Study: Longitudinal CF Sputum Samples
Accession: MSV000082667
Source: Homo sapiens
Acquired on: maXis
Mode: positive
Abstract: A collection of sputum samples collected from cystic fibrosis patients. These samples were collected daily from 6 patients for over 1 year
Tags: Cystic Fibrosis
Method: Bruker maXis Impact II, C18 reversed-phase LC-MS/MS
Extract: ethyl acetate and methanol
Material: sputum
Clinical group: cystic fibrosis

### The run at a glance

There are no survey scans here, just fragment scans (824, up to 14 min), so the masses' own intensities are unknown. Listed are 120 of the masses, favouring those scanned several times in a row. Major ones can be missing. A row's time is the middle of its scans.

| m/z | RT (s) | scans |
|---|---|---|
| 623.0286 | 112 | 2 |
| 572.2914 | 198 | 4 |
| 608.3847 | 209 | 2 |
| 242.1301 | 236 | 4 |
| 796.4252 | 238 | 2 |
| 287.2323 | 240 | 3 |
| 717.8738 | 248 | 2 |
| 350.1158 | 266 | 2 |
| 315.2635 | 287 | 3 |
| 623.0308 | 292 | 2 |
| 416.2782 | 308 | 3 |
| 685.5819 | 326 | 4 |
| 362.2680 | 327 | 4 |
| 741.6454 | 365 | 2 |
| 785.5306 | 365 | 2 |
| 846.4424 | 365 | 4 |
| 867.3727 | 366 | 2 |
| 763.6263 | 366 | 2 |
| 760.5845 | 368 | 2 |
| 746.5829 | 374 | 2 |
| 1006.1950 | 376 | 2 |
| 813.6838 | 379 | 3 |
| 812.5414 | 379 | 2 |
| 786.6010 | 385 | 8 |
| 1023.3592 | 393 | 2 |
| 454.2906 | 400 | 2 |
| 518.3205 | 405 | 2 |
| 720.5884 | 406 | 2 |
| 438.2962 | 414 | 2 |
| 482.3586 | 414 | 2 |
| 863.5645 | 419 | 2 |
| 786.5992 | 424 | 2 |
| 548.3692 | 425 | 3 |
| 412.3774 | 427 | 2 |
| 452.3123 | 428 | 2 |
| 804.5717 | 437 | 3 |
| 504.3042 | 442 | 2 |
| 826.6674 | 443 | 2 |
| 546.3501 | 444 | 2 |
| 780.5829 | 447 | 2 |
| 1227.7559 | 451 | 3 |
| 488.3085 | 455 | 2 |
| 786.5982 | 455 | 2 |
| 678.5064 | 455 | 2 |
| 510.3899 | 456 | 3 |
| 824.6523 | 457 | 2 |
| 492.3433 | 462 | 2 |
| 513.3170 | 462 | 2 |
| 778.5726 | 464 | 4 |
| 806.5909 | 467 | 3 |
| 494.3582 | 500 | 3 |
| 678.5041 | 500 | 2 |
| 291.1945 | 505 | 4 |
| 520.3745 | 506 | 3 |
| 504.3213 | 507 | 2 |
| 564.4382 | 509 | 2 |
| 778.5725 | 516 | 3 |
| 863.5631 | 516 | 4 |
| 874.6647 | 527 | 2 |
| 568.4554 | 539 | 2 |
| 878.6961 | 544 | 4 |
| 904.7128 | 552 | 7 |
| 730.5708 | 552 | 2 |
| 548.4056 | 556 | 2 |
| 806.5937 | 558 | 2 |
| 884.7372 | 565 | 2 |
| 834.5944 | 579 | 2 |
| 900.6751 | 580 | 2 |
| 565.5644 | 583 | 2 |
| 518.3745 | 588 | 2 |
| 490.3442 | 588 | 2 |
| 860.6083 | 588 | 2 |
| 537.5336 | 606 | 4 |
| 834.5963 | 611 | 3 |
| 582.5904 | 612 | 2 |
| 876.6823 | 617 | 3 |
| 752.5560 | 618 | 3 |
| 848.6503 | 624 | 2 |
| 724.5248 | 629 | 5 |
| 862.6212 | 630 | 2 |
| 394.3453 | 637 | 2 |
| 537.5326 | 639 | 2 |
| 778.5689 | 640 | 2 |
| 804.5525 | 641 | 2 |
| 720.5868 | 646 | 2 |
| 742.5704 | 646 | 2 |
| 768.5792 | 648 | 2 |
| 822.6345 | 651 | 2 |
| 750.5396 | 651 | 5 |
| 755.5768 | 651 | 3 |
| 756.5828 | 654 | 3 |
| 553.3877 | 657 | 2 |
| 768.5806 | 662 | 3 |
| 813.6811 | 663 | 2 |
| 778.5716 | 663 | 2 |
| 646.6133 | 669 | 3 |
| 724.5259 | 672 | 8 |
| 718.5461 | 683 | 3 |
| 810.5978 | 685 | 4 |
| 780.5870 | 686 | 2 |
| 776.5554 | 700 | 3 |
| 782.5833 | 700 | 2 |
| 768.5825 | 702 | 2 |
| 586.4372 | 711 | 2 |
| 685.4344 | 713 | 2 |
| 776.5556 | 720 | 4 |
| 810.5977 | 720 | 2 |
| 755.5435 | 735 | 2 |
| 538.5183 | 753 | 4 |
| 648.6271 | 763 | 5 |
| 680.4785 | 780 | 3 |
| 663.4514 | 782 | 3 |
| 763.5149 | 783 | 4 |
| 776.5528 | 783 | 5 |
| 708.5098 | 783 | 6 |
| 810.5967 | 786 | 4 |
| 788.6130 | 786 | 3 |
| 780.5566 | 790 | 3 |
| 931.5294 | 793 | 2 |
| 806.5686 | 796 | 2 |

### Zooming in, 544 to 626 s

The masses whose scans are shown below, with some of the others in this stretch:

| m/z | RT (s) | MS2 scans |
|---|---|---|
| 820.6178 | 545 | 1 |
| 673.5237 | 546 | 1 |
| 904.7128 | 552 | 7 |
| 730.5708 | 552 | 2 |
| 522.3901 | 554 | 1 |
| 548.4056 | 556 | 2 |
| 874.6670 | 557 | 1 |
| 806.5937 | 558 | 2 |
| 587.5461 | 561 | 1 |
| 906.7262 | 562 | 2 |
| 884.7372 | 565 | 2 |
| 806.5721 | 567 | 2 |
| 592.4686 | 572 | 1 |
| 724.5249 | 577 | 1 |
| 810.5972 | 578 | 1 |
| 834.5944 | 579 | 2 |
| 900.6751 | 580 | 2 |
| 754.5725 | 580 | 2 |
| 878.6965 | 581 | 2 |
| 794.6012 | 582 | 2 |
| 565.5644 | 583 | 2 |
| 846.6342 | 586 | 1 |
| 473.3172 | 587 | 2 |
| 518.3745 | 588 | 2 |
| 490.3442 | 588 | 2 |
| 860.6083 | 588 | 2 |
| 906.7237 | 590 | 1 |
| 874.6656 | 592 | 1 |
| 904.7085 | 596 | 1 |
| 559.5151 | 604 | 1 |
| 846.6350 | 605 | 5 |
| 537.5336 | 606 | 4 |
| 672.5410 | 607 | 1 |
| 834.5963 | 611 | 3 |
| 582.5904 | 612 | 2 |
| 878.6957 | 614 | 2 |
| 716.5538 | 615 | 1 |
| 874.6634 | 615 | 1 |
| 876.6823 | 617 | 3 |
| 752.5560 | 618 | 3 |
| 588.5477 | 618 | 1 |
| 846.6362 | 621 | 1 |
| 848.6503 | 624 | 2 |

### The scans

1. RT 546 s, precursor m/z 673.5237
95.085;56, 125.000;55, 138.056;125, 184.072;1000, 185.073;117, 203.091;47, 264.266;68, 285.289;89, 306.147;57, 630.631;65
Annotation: SM 32:2;O2, C37H73N2O6P, [M+H]+; sphingomyelin by its class-specific fragments.
Peak assignments: 306.147 C13H25NO5P+; 285.289 C17H37N2O+; 138.056 C7H8NO2+; 125.000 C2H6O4P+; 95.085 C7H11+

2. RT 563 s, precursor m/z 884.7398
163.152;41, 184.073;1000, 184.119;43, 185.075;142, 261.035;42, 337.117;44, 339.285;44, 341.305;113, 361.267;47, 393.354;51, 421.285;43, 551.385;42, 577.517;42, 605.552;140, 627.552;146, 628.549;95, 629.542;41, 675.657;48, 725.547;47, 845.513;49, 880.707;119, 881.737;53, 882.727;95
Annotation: Level 3: PC O-44:2 | C52H102NO7P | [M+H]+.
Peak assignments: 605.552 C39H73O4+; 577.517 C37H69O4+; 421.285 C25H42O3P+; 341.305 C21H41O3+

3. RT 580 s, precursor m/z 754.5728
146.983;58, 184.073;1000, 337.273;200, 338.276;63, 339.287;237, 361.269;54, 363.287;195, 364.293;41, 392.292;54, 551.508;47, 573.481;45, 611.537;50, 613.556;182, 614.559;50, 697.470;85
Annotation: Ion formula probably C43H81NO7P+. (p = 0.72). Likely class: Glycerophospholipids.
Peak assignments: 613.556 C41H73O3+; 611.537 C41H71O3+; 392.292 C20H43NO4P+; 337.273 C21H37O3+

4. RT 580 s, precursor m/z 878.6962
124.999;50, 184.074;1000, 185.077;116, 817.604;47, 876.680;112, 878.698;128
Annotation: Likely formula C52H96NO7P ([M+H]+, ion C52H97NO7P+). (p = 0.84).
Peak assignments: 878.698 C52H97NO7P+ (precursor); 124.999 C2H6O4P+

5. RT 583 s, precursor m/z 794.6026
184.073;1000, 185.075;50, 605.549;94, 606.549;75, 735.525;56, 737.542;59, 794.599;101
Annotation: Probably PC O-38:5, C46H84NO7P, as [M+H]+. A better scan would help confirm this. (p = 0.81).
Peak assignments: 794.599 C46H85NO7P+ (precursor); 605.549 C39H73O4+

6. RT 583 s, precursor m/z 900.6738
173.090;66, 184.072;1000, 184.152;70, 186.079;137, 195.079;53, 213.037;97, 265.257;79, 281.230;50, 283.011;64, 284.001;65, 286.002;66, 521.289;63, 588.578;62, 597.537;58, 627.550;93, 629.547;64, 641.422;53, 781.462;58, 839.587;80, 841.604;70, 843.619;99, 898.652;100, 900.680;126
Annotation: Comes out with scan 4, and the two masses fit one molecule, C52H96NO7P, as [M+H]+ there and [M+Na]+ here. The ion is then C52H96NNaO7P+.

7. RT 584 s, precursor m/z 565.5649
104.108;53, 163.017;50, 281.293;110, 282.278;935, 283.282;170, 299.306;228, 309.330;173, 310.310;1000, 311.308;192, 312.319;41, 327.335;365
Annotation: [M+H]+ of C36H72N2O2; probably N-[2-(hexadecanoylamino)ethyl]octadecanamide, CCCCCCCCCCCCCCCCCC(=O)NCCNC(=O)CCCCCCCCCCCCCCC or a near isomer. A better scan would help confirm this. (p = 0.74).
Peak assignments: 327.335 C20H43N2O+; 310.310 C20H40NO+; 299.306 C18H39N2O+; 282.278 C18H36NO+; 104.108 C5H14NO+

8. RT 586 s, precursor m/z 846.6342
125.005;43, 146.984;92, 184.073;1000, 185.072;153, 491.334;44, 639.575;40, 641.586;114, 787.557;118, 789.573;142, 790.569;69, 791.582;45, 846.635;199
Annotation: A weak lead: PC O-42:7, C50H88NO7P, [M+H]+. (p = 0.65).
Peak assignments: 846.635 C50H89NO7P+ (precursor); 641.586 C43H77O3+; 146.984 C4H4O4P+

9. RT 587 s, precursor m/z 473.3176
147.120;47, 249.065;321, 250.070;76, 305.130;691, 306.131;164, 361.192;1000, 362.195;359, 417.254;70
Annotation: Likely formula C29H45O3P ([M+H]+, ion C29H46O3P+). (p = 0.83). Likely class: Benzene and substituted derivatives. A better scan would help confirm this.
Peak assignments: 417.254 C25H38O3P+ (C4H8 lost); 361.192 C21H30O3P+; 305.130 C17H22O3P+
Candidates for C29H45O3P [M+H]+, with the chance of each: bis(2,4-ditert-butylphenyl) methyl phosphite, COP(Oc1ccc(C(C)(C)C)cc1C(C)(C)C)Oc1ccc(C(C)(C)C)cc1C(C)(C)C 24%; CC(C)(C)c1ccc(OP(C)(=O)Oc2ccc(C(C)(C)C)cc2C(C)(C)C)c(C(C)(C)C)c1 7%; Cc1cc(C(C)(C)C)c(OP(O)Oc2ccc(C(C)(C)C)cc2C(C)(C)C)c(C(C)(C)C)c1 3%; other 66%

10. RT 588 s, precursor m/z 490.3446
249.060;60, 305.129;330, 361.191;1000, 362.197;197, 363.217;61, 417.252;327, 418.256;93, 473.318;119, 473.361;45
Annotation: Comes out with scan 9, and the two masses fit one molecule, C29H45O3P, as [M+H]+ there and [M+NH4]+ here. That would make the ion C29H49NO3P+.
Peak assignments: 473.318 C29H46O3P+ (NH3 lost); 361.191 C21H30O3P+; 305.129 C17H22O3P+
Candidates for C29H45O3P [M+NH4]+, with the chance of each: CC(C)(C)c1ccc(OP(C)(=O)Oc2ccc(C(C)(C)C)cc2C(C)(C)C)c(C(C)(C)C)c1 24%; bis(2,4-ditert-butylphenyl) methyl phosphite, COP(Oc1ccc(C(C)(C)C)cc1C(C)(C)C)Oc1ccc(C(C)(C)C)cc1C(C)(C)C 7%; other 69%

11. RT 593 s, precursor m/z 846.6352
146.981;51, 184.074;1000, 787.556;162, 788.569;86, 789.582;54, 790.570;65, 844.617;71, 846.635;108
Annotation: A weak lead: PC O-42:7, C50H88NO7P, [M+H]+. A better scan would help confirm this. (p = 0.69).
Peak assignments: 846.635 C50H89NO7P+ (precursor); 789.582 C47H82O7P+ (C3H7N lost)

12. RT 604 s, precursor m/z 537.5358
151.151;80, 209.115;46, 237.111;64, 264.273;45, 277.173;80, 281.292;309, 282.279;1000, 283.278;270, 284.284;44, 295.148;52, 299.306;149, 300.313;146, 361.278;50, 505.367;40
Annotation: Tentatively N-[2-(hexadecanoylamino)ethyl]hexadecanamide, CCCCCCCCCCCCCCCC(=O)NCCNC(=O)CCCCCCCCCCCCCCC or a related isomer (C34H68N2O2, [M+H]+). A better scan would help confirm this. (p = 0.57).
Peak assignments: 299.306 C18H39N2O+; 282.279 C18H36NO+

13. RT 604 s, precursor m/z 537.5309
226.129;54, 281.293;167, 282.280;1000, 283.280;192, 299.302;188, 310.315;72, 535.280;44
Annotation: Likely formula C34H68N2O2 ([M+H]+, ion C34H69N2O2+). A better scan would help confirm this. (p = 0.76).
Peak assignments: 282.280 C18H36NO+
Candidates for C34H68N2O2 [M+H]+, with the chance of each: N-[2-(hexadecanoylamino)ethyl]hexadecanamide, CCCCCCCCCCCCCCCC(=O)NCCNC(=O)CCCCCCCCCCCCCCC 45%; other 55%

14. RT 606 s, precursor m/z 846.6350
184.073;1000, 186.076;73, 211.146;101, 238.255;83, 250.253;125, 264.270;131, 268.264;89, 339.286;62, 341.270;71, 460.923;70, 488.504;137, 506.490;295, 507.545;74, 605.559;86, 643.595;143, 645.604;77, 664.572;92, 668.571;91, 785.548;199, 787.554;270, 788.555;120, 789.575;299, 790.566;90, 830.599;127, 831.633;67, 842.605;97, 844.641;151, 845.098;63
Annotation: Likely formula C50H88NO7P ([M+H]+, ion C50H89NO7P+). (p = 0.75). Likely class: Glycerophospholipids.
Peak assignments: 668.571 C40H79NO4P+; 341.270 C20H37O4+; 268.264 C17H34NO+; 264.270 C18H34N+; 250.253 C17H32N+; 211.146 C9H24O3P+

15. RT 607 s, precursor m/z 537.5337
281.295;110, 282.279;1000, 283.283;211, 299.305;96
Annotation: Tentatively N-[2-(hexadecanoylamino)ethyl]hexadecanamide, CCCCCCCCCCCCCCCC(=O)NCCNC(=O)CCCCCCCCCCCCCCC or a related isomer (C34H68N2O2, [M+H]+). (p = 0.68).
Peak assignments: 299.305 C18H39N2O+; 282.279 C18H36NO+; 281.295 C18H37N2+

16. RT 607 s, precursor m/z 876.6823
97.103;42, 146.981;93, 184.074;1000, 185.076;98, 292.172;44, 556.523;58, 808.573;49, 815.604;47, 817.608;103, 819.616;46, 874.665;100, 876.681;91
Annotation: Probably PC O-44:6, C52H94NO7P, as [M+H]+. A better scan would help confirm this. (p = 0.83).
Peak assignments: 876.681 C52H95NO7P+ (precursor); 817.608 C49H86O7P+ (C3H9N lost)

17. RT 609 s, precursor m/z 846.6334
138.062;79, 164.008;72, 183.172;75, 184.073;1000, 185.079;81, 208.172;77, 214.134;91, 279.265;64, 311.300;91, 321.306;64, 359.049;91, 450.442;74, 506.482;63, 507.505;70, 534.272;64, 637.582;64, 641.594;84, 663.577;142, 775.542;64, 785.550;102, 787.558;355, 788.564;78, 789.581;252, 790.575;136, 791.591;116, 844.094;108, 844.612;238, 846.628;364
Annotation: Ion formula probably C50H89NO7P+. (p = 0.58).
Peak assignments: 846.628 C50H89NO7P+ (precursor); 790.575 C46H81NO7P+ (C4H8 lost); 789.581 C47H82O7P+ (C3H7N lost)

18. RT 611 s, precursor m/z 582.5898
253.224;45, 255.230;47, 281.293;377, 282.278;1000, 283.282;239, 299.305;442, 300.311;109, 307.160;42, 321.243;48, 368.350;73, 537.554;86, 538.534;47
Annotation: Tentatively N-[2-(hexadecanoylamino)ethyl]octadecanamide, CCCCCCCCCCCCCCCCCC(=O)NCCNC(=O)CCCCCCCCCCCCCCC or a related isomer (C36H72N2O2, [M+NH4]+). (p = 0.68).
Peak assignments: 299.305 C18H39N2O+; 282.278 C18H36NO+

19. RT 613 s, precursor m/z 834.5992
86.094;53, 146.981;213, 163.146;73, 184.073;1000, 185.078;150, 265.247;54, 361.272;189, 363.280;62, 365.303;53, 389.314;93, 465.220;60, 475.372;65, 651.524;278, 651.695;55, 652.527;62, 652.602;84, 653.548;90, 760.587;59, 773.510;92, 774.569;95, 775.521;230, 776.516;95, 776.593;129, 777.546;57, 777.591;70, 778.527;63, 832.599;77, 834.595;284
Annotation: Probably PC 40:6, C48H84NO8P, as [M+H]+. (p = 0.87).
Peak assignments: 834.595 C48H85NO8P+ (precursor); 776.593 C46H83NO6P+ (C2H2O2 lost); 652.602 C44H78NO2+

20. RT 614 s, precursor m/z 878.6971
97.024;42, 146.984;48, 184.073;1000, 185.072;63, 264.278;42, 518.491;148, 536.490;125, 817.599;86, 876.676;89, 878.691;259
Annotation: Probably PC O-44:5, C52H96NO7P, as [M+H]+. (p = 0.87).
Peak assignments: 878.691 C52H97NO7P+ (precursor); 518.491 C34H64NO2+; 146.984 C4H4O4P+

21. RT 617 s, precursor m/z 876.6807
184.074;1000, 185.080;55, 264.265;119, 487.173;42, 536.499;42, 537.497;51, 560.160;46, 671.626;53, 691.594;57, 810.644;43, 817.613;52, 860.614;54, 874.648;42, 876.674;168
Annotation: Probably PC O-44:6, C52H94NO7P, as [M+H]+. (p = 0.75).
Peak assignments: 876.674 C52H95NO7P+ (precursor); 817.613 C49H86O7P+ (C3H9N lost); 185.080 C9H13O4+

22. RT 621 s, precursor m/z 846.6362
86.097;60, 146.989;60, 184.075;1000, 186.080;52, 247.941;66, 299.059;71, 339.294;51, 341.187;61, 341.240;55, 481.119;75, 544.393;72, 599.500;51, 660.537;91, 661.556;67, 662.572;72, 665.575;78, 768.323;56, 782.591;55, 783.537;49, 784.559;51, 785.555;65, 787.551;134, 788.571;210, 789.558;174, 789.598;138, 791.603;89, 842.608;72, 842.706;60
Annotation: Probably PC O-42:7, C50H88NO7P, as [M+H]+. (p = 0.75).
Peak assignments: 788.571 C47H81O7P+•; 599.500 C39H67O4+; 544.393 C33H55NO3P+; 341.187 C18H30O4P+; 86.097 C5H12N+

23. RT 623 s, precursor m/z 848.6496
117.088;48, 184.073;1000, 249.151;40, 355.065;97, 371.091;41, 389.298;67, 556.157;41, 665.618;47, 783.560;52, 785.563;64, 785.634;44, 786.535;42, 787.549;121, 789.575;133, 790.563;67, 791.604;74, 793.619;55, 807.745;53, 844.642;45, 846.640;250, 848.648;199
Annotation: Probably PC O-42:6, C50H90NO7P, as [M+H]+. (p = 0.75).
Peak assignments: 848.648 C50H91NO7P+ (precursor); 789.575 C47H82O7P+ (C3H9N lost)

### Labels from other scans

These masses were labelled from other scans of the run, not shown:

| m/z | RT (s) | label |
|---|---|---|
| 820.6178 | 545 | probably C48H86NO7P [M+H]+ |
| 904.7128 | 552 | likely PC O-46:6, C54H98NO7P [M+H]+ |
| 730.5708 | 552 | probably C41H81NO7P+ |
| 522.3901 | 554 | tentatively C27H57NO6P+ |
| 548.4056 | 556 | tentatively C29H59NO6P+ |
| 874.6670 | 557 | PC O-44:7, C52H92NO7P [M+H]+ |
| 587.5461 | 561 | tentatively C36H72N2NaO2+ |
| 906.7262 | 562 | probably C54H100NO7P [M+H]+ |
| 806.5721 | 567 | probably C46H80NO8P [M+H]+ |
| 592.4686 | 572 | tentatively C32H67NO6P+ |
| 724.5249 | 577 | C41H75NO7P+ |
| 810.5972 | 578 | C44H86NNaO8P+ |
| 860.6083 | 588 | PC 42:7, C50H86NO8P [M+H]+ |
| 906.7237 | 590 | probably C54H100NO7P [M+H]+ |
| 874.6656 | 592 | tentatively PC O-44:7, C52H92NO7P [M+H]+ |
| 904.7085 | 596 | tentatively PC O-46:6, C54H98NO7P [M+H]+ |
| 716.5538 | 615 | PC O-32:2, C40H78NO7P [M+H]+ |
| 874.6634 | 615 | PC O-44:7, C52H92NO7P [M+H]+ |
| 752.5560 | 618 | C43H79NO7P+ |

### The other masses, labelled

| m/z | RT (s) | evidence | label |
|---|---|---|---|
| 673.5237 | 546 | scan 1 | SM 32:2;O2, C37H73N2O6P [M+H]+ |
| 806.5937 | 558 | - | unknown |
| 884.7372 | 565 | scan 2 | PC O-44:2, C52H102NO7P [M+H]+ |
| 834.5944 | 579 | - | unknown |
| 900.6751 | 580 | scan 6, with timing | probably [M+Na]+ of the molecule that gives 878.6965 (C52H96NO7P) |
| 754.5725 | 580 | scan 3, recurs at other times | tentatively C43H81NO7P+ (perhaps background, or a peak's tail) |
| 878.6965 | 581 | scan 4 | probably C52H96NO7P [M+H]+ |
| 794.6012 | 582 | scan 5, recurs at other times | likely PC O-38:5, C46H84NO7P [M+H]+ (perhaps background, or a peak's tail) |
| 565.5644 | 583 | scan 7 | likely N-[2-(hexadecanoylamino)ethyl]octadecanamide or an isomer, C36H72N2O2 [M+H]+, usually a lab contaminant |
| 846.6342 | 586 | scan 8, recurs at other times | tentatively PC O-42:7, C50H88NO7P [M+H]+ (perhaps background, or a peak's tail) |
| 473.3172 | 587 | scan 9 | probably C29H45O3P [M+H]+ |
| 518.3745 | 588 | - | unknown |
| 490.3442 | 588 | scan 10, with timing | probably [M+NH4]+ of the molecule that gives 473.3172 (C29H45O3P) |
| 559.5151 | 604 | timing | probably [M+Na]+ of the molecule that gives 537.5336 (tentatively N-[2-(hexadecanoylamino)ethyl]hexadecanamide or an isomer), usually a lab contaminant |
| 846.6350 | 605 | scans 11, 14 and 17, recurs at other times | tentatively PC O-42:7, C50H88NO7P [M+H]+ (perhaps background, or a peak's tail) |
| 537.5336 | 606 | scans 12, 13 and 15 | tentatively N-[2-(hexadecanoylamino)ethyl]hexadecanamide or an isomer, C34H68N2O2 [M+H]+, usually a lab contaminant |
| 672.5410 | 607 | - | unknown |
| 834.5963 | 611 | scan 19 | likely PC 40:6, C48H84NO8P [M+H]+ |
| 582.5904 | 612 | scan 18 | tentatively N-[2-(hexadecanoylamino)ethyl]octadecanamide or an isomer, C36H72N2O2 [M+NH4]+, usually a lab contaminant |
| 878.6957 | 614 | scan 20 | likely PC O-44:5, C52H96NO7P [M+H]+ |
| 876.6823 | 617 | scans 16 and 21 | likely PC O-44:6, C52H94NO7P [M+H]+ |
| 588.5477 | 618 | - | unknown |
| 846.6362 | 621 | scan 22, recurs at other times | likely PC O-42:7, C50H88NO7P [M+H]+ (perhaps background, or a peak's tail) |
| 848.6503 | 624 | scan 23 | likely PC O-42:6, C50H90NO7P [M+H]+ |

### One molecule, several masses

- At 581 s, 2 masses probably come from one molecule, C52H96NO7P: 878.6965 [M+H]+ and 900.6751 [M+Na]+.
- At 587 s, 2 masses probably come from one molecule, C29H45O3P: 473.3172 [M+H]+ and 490.3442 [M+NH4]+.
- At 606 s, 2 masses probably come from one molecule, tentatively N-[2-(hexadecanoylamino)ethyl]hexadecanamide or an isomer (C34H68N2O2), usually a lab contaminant: 537.5336 [M+H]+ and 559.5151 [M+Na]+.